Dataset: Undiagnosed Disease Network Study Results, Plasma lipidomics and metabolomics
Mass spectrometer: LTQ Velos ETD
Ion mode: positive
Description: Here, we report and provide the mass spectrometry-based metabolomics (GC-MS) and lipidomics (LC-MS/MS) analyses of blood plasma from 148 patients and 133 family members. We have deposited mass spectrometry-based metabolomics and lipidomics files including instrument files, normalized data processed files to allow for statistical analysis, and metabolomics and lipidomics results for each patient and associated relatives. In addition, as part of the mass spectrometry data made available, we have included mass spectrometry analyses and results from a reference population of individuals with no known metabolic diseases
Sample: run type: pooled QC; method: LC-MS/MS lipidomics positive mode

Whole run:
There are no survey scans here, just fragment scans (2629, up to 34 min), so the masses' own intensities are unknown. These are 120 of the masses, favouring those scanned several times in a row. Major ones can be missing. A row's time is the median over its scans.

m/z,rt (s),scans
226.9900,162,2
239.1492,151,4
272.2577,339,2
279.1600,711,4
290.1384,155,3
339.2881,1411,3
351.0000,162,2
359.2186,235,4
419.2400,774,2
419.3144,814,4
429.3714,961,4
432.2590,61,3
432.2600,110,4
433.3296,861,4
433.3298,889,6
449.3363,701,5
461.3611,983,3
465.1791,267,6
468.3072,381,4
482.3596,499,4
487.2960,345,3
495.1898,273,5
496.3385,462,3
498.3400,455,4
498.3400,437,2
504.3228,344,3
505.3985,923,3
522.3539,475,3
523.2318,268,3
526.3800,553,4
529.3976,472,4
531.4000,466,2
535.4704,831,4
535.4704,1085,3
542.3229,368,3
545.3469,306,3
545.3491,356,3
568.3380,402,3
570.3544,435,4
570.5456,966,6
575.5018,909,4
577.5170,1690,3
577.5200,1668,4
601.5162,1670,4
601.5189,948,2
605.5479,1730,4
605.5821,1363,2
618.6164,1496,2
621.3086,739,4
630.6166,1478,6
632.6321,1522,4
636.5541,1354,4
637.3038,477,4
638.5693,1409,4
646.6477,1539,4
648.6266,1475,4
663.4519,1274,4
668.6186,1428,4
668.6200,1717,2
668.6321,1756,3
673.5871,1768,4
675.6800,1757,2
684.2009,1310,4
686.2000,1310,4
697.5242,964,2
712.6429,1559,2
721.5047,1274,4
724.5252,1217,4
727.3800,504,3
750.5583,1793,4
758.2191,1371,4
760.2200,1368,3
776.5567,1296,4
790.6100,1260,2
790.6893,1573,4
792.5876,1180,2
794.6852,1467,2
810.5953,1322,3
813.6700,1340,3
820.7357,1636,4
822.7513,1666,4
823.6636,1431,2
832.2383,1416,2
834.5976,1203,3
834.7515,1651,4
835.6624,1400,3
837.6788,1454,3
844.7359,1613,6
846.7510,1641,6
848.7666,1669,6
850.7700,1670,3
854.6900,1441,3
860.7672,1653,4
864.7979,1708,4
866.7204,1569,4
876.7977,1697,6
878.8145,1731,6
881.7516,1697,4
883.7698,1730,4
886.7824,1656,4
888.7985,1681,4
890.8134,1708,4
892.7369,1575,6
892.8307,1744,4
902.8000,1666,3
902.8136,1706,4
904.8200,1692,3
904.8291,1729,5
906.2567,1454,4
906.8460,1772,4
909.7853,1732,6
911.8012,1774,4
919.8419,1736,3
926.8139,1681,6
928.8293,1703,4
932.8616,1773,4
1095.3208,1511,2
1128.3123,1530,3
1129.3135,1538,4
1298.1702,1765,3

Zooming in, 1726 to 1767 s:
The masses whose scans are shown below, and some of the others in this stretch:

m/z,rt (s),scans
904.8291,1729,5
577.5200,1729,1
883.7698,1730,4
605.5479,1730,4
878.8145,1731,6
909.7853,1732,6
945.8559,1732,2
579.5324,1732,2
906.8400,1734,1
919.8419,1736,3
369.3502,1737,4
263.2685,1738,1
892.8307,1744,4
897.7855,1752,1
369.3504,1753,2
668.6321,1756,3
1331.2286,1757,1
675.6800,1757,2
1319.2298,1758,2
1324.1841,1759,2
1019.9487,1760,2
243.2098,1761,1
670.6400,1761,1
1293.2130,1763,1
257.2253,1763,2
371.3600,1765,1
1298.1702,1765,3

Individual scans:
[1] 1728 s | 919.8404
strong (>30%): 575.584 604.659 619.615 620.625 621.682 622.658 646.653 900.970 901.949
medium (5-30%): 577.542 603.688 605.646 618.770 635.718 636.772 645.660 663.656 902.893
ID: Tentative composition C57H111N2O6+. This ion alone may not settle the call.

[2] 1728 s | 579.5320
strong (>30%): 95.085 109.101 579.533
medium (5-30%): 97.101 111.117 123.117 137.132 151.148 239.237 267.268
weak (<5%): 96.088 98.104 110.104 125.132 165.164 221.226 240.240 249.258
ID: Tentative composition C37H71O4+.
Peak formulas, by exact mass:
  95.085 = C7H11+
  97.101 = C7H13+
  109.101 = C8H13+
  111.117 = C8H15+
  123.117 = C9H15+
  125.132 = C9H17+
  137.132 = C10H17+
  151.148 = C11H19+
  165.164 = C12H21+
  221.226 = C16H29+
  239.237 = C16H31O+
  249.258 = C18H33+
  267.268 = C18H35O+
  579.533 = C37H71O4+ precursor

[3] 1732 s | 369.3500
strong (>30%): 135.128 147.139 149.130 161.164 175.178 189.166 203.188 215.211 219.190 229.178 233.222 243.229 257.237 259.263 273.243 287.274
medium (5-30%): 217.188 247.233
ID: Ion formula C27H45+; adduct and structure open. A better scan would help confirm this. Some main peaks are unassigned, so the spectrum may be mixed.

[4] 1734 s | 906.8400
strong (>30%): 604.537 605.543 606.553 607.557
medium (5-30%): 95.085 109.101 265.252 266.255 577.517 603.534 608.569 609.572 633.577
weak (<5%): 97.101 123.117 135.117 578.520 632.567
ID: Ion formula C57H110NO6+; adduct and structure open. What was isolated is the M+2 isotope of that ion.

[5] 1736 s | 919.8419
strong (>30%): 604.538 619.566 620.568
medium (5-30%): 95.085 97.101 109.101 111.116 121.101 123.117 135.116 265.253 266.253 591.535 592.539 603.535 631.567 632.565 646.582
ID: Tentative composition C57H111N2O6+. This ion alone may not settle the call.
Peak formulas, by exact mass:
  95.085 = C7H11+
  97.101 = C7H13+
  109.101 = C8H13+
  111.116 = C8H15+
  121.101 = C9H13+
  123.117 = C9H15+
  135.116 = C10H15+
  265.253 = C18H33O+
  591.535 = C38H71O4+
  603.535 = C39H71O4+
  619.566 = C40H75O4+
  631.567 = C41H75O4+

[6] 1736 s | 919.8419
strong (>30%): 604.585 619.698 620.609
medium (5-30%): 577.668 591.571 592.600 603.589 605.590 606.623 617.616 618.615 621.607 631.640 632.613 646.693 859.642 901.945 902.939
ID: Tentative composition C57H111N2O6+. This ion alone may not settle the call.
Peak formulas, by exact mass:
  591.571 = C39H75O3+
  592.600 = C39H78NO2+
  618.615 = C41H80NO2+
  631.640 = C43H83O2+

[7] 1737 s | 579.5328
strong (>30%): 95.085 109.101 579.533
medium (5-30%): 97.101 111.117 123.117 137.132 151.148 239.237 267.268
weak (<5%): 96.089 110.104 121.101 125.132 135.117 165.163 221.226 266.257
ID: Tentative composition C37H71O4+.
Peak formulas, by exact mass:
  95.085 = C7H11+
  97.101 = C7H13+
  109.101 = C8H13+
  111.117 = C8H15+
  121.101 = C9H13+
  123.117 = C9H15+
  125.132 = C9H17+
  135.117 = C10H15+
  137.132 = C10H17+
  151.148 = C11H19+
  165.163 = C12H21+
  221.226 = C16H29+
  239.237 = C16H31O+
  267.268 = C18H35O+
  579.533 = C37H71O4+ precursor

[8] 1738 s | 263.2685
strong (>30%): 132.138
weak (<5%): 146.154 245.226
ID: Tentative composition C14H35N2O2+.
Peak formulas, by exact mass:
  132.138 = C7H18NO+

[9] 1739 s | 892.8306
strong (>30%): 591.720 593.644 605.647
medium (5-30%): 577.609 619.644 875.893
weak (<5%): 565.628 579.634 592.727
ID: Tentative composition C56H110NO6+.
Peak formulas, by exact mass:
  565.628 = C39H81O+

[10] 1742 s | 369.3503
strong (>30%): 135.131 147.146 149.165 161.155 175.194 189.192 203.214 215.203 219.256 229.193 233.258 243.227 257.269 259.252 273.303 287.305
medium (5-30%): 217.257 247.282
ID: Ion formula C27H45+; adduct and structure open. A better scan would help confirm this. Some main peaks are unassigned, so the spectrum may be mixed.

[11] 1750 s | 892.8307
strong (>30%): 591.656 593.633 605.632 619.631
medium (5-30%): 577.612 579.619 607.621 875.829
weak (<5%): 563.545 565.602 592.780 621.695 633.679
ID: Tentative composition C56H110NO6+.

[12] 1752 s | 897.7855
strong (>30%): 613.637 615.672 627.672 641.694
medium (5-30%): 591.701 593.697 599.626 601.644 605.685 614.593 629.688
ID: Tentative composition C56H106NaO6+. A better scan would help confirm this.

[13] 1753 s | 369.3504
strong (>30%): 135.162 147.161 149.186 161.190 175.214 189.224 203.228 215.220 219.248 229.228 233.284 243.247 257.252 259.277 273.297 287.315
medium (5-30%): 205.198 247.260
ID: Ion formula C27H45+; adduct and structure open. A better scan would help confirm this. Some main peaks are unassigned, so the spectrum may be mixed.

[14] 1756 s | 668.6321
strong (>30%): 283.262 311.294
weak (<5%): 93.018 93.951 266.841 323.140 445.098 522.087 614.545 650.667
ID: Tentatively the lipid CE 18:1 (C45H78O2, [M+NH4]+).
Peak formulas, by exact mass:
  283.262 = C18H35O2+
  311.294 = C20H39O2+

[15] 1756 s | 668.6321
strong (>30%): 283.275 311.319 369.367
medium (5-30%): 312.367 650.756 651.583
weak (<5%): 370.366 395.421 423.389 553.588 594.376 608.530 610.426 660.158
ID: Ion formula C45H82NO2+; adduct and structure open. A better scan would help confirm this. Some main peaks are unassigned, so the spectrum may be mixed.

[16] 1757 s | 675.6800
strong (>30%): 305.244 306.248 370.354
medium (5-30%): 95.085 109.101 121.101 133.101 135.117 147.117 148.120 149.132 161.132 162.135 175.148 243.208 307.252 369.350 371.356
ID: Small ions: 161.132 C12H17+, 149.132 C11H17+, 147.117 C11H15+, 135.117 C10H15+, 133.101 C10H13+, 121.101 C9H13+, 109.101 C8H13+, 95.085 C7H11+. No confident formula. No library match.

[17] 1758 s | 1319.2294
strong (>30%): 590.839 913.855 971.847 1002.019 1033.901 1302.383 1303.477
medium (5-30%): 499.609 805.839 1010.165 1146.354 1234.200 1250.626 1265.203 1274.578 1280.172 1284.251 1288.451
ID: Tentative composition C90H160NO4+. This ion alone may not settle the call.

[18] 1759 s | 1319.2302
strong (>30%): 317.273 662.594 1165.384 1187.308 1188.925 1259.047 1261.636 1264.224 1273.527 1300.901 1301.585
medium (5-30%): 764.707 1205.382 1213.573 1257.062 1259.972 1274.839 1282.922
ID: Tentative composition C90H160NO4+. This ion alone may not settle the call.

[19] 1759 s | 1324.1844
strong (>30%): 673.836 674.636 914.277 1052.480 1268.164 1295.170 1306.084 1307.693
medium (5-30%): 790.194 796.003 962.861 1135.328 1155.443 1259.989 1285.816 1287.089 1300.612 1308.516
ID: Tentative composition C90H156NaO4+. This ion alone may not settle the call. Some main peaks are unassigned, so the spectrum may be mixed.

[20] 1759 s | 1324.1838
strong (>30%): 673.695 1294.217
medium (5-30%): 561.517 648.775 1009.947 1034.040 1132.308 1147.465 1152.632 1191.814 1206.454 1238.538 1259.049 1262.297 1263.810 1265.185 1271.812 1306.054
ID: Tentative composition C90H156NaO4+. This ion alone may not settle the call.

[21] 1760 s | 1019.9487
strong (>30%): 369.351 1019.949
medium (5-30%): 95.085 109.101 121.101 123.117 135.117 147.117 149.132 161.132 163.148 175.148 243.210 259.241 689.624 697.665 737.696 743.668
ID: Ion C72H123O2+, likely [M+H]+ of C72H122O2; structure open. A better scan would help confirm this.
Peak formulas, by exact mass:
  95.085 = C7H11+
  109.101 = C8H13+
  121.101 = C9H13+
  123.117 = C9H15+
  135.117 = C10H15+
  147.117 = C11H15+
  149.132 = C11H17+
  161.132 = C12H17+
  163.148 = C12H19+
  175.148 = C13H19+
  243.210 = C18H27+
  259.241 = C19H31+
  369.351 = C27H45+
  689.624 = C48H81O2+
  697.665 = C51H85+
  737.696 = C54H89+
  743.668 = C52H87O2+
  1019.949 = C72H123O2+ precursor
Possible structures for C72H122O2 [M+H]+ (probability):
  25% CC(C)CCCC(C)C1CCC2C3CC=C4CC(CCCCCCCCC=CCCCCCCCC(=O)OC5CCC6(C)C(=CCC7C6CCC6(C)C(C(C)CCCC(C)C)CCC76)C5)CCC4(C)C3CCC12C
  75% not listed

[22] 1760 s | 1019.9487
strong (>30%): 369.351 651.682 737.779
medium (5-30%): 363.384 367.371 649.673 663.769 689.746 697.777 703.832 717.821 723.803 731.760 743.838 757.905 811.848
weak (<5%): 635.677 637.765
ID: Tentative composition C72H123O2+. A better scan would help confirm this.

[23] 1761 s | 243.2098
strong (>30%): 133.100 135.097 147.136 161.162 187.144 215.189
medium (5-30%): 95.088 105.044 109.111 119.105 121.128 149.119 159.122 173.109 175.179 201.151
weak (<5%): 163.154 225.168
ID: Ion formula C18H27+; adduct and structure open. A better scan would help confirm this. Some main peaks are unassigned, so the spectrum may be mixed.

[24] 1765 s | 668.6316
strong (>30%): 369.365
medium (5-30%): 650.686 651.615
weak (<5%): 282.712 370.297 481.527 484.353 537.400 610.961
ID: Ion formula C45H82NO2+; adduct and structure open. A better scan would help confirm this. Some main peaks are unassigned, so the spectrum may be mixed.

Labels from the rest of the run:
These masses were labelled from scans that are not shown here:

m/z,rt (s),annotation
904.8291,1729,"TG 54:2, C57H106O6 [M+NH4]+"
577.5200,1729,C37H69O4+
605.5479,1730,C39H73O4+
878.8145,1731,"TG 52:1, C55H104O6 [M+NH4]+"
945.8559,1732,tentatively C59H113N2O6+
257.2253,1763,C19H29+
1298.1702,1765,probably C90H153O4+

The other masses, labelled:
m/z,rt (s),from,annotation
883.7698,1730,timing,probably [M+Na]+ of the molecule that gives 878.8145 (TG 52:1)
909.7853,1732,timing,probably [M+Na]+ of the molecule that gives 904.8291 (TG 54:2)
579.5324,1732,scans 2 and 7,tentatively C37H71O4+
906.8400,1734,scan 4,perhaps an isotope peak of C57H110NO6+
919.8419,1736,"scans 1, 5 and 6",tentatively C57H111N2O6+
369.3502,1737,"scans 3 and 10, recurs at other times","probably C27H45+ (the spectrum may be mixed) (perhaps background, or a peak's tail)"
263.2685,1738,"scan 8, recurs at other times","tentatively C14H35N2O2+ (perhaps background, or a peak's tail)"
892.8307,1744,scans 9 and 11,tentatively C56H110NO6+
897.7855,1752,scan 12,tentatively C56H106NaO6+
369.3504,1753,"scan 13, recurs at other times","probably C27H45+ (the spectrum may be mixed) (perhaps background, or a peak's tail)"
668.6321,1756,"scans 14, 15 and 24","tentatively CE 18:1, C45H78O2 [M+NH4]+"
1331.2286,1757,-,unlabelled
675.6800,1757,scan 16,unlabelled
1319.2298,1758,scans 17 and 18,tentatively C90H160NO4+
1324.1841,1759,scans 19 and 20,tentatively C90H156NaO4+ (the spectrum may be mixed)
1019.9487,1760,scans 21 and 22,probably C72H122O2 [M+H]+
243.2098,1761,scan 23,probably C18H27+ (the spectrum may be mixed)
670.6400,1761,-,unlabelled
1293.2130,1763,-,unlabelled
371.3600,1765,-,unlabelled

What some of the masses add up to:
- At 1729 s, 2 masses probably come from one molecule, TG 54:2 (C57H106O6): 904.8291 [M+NH4]+ and 909.7853 [M+Na]+.
- At 1731 s, 2 masses probably come from one molecule, TG 52:1 (C55H104O6): 878.8145 [M+NH4]+ and 883.7698 [M+Na]+.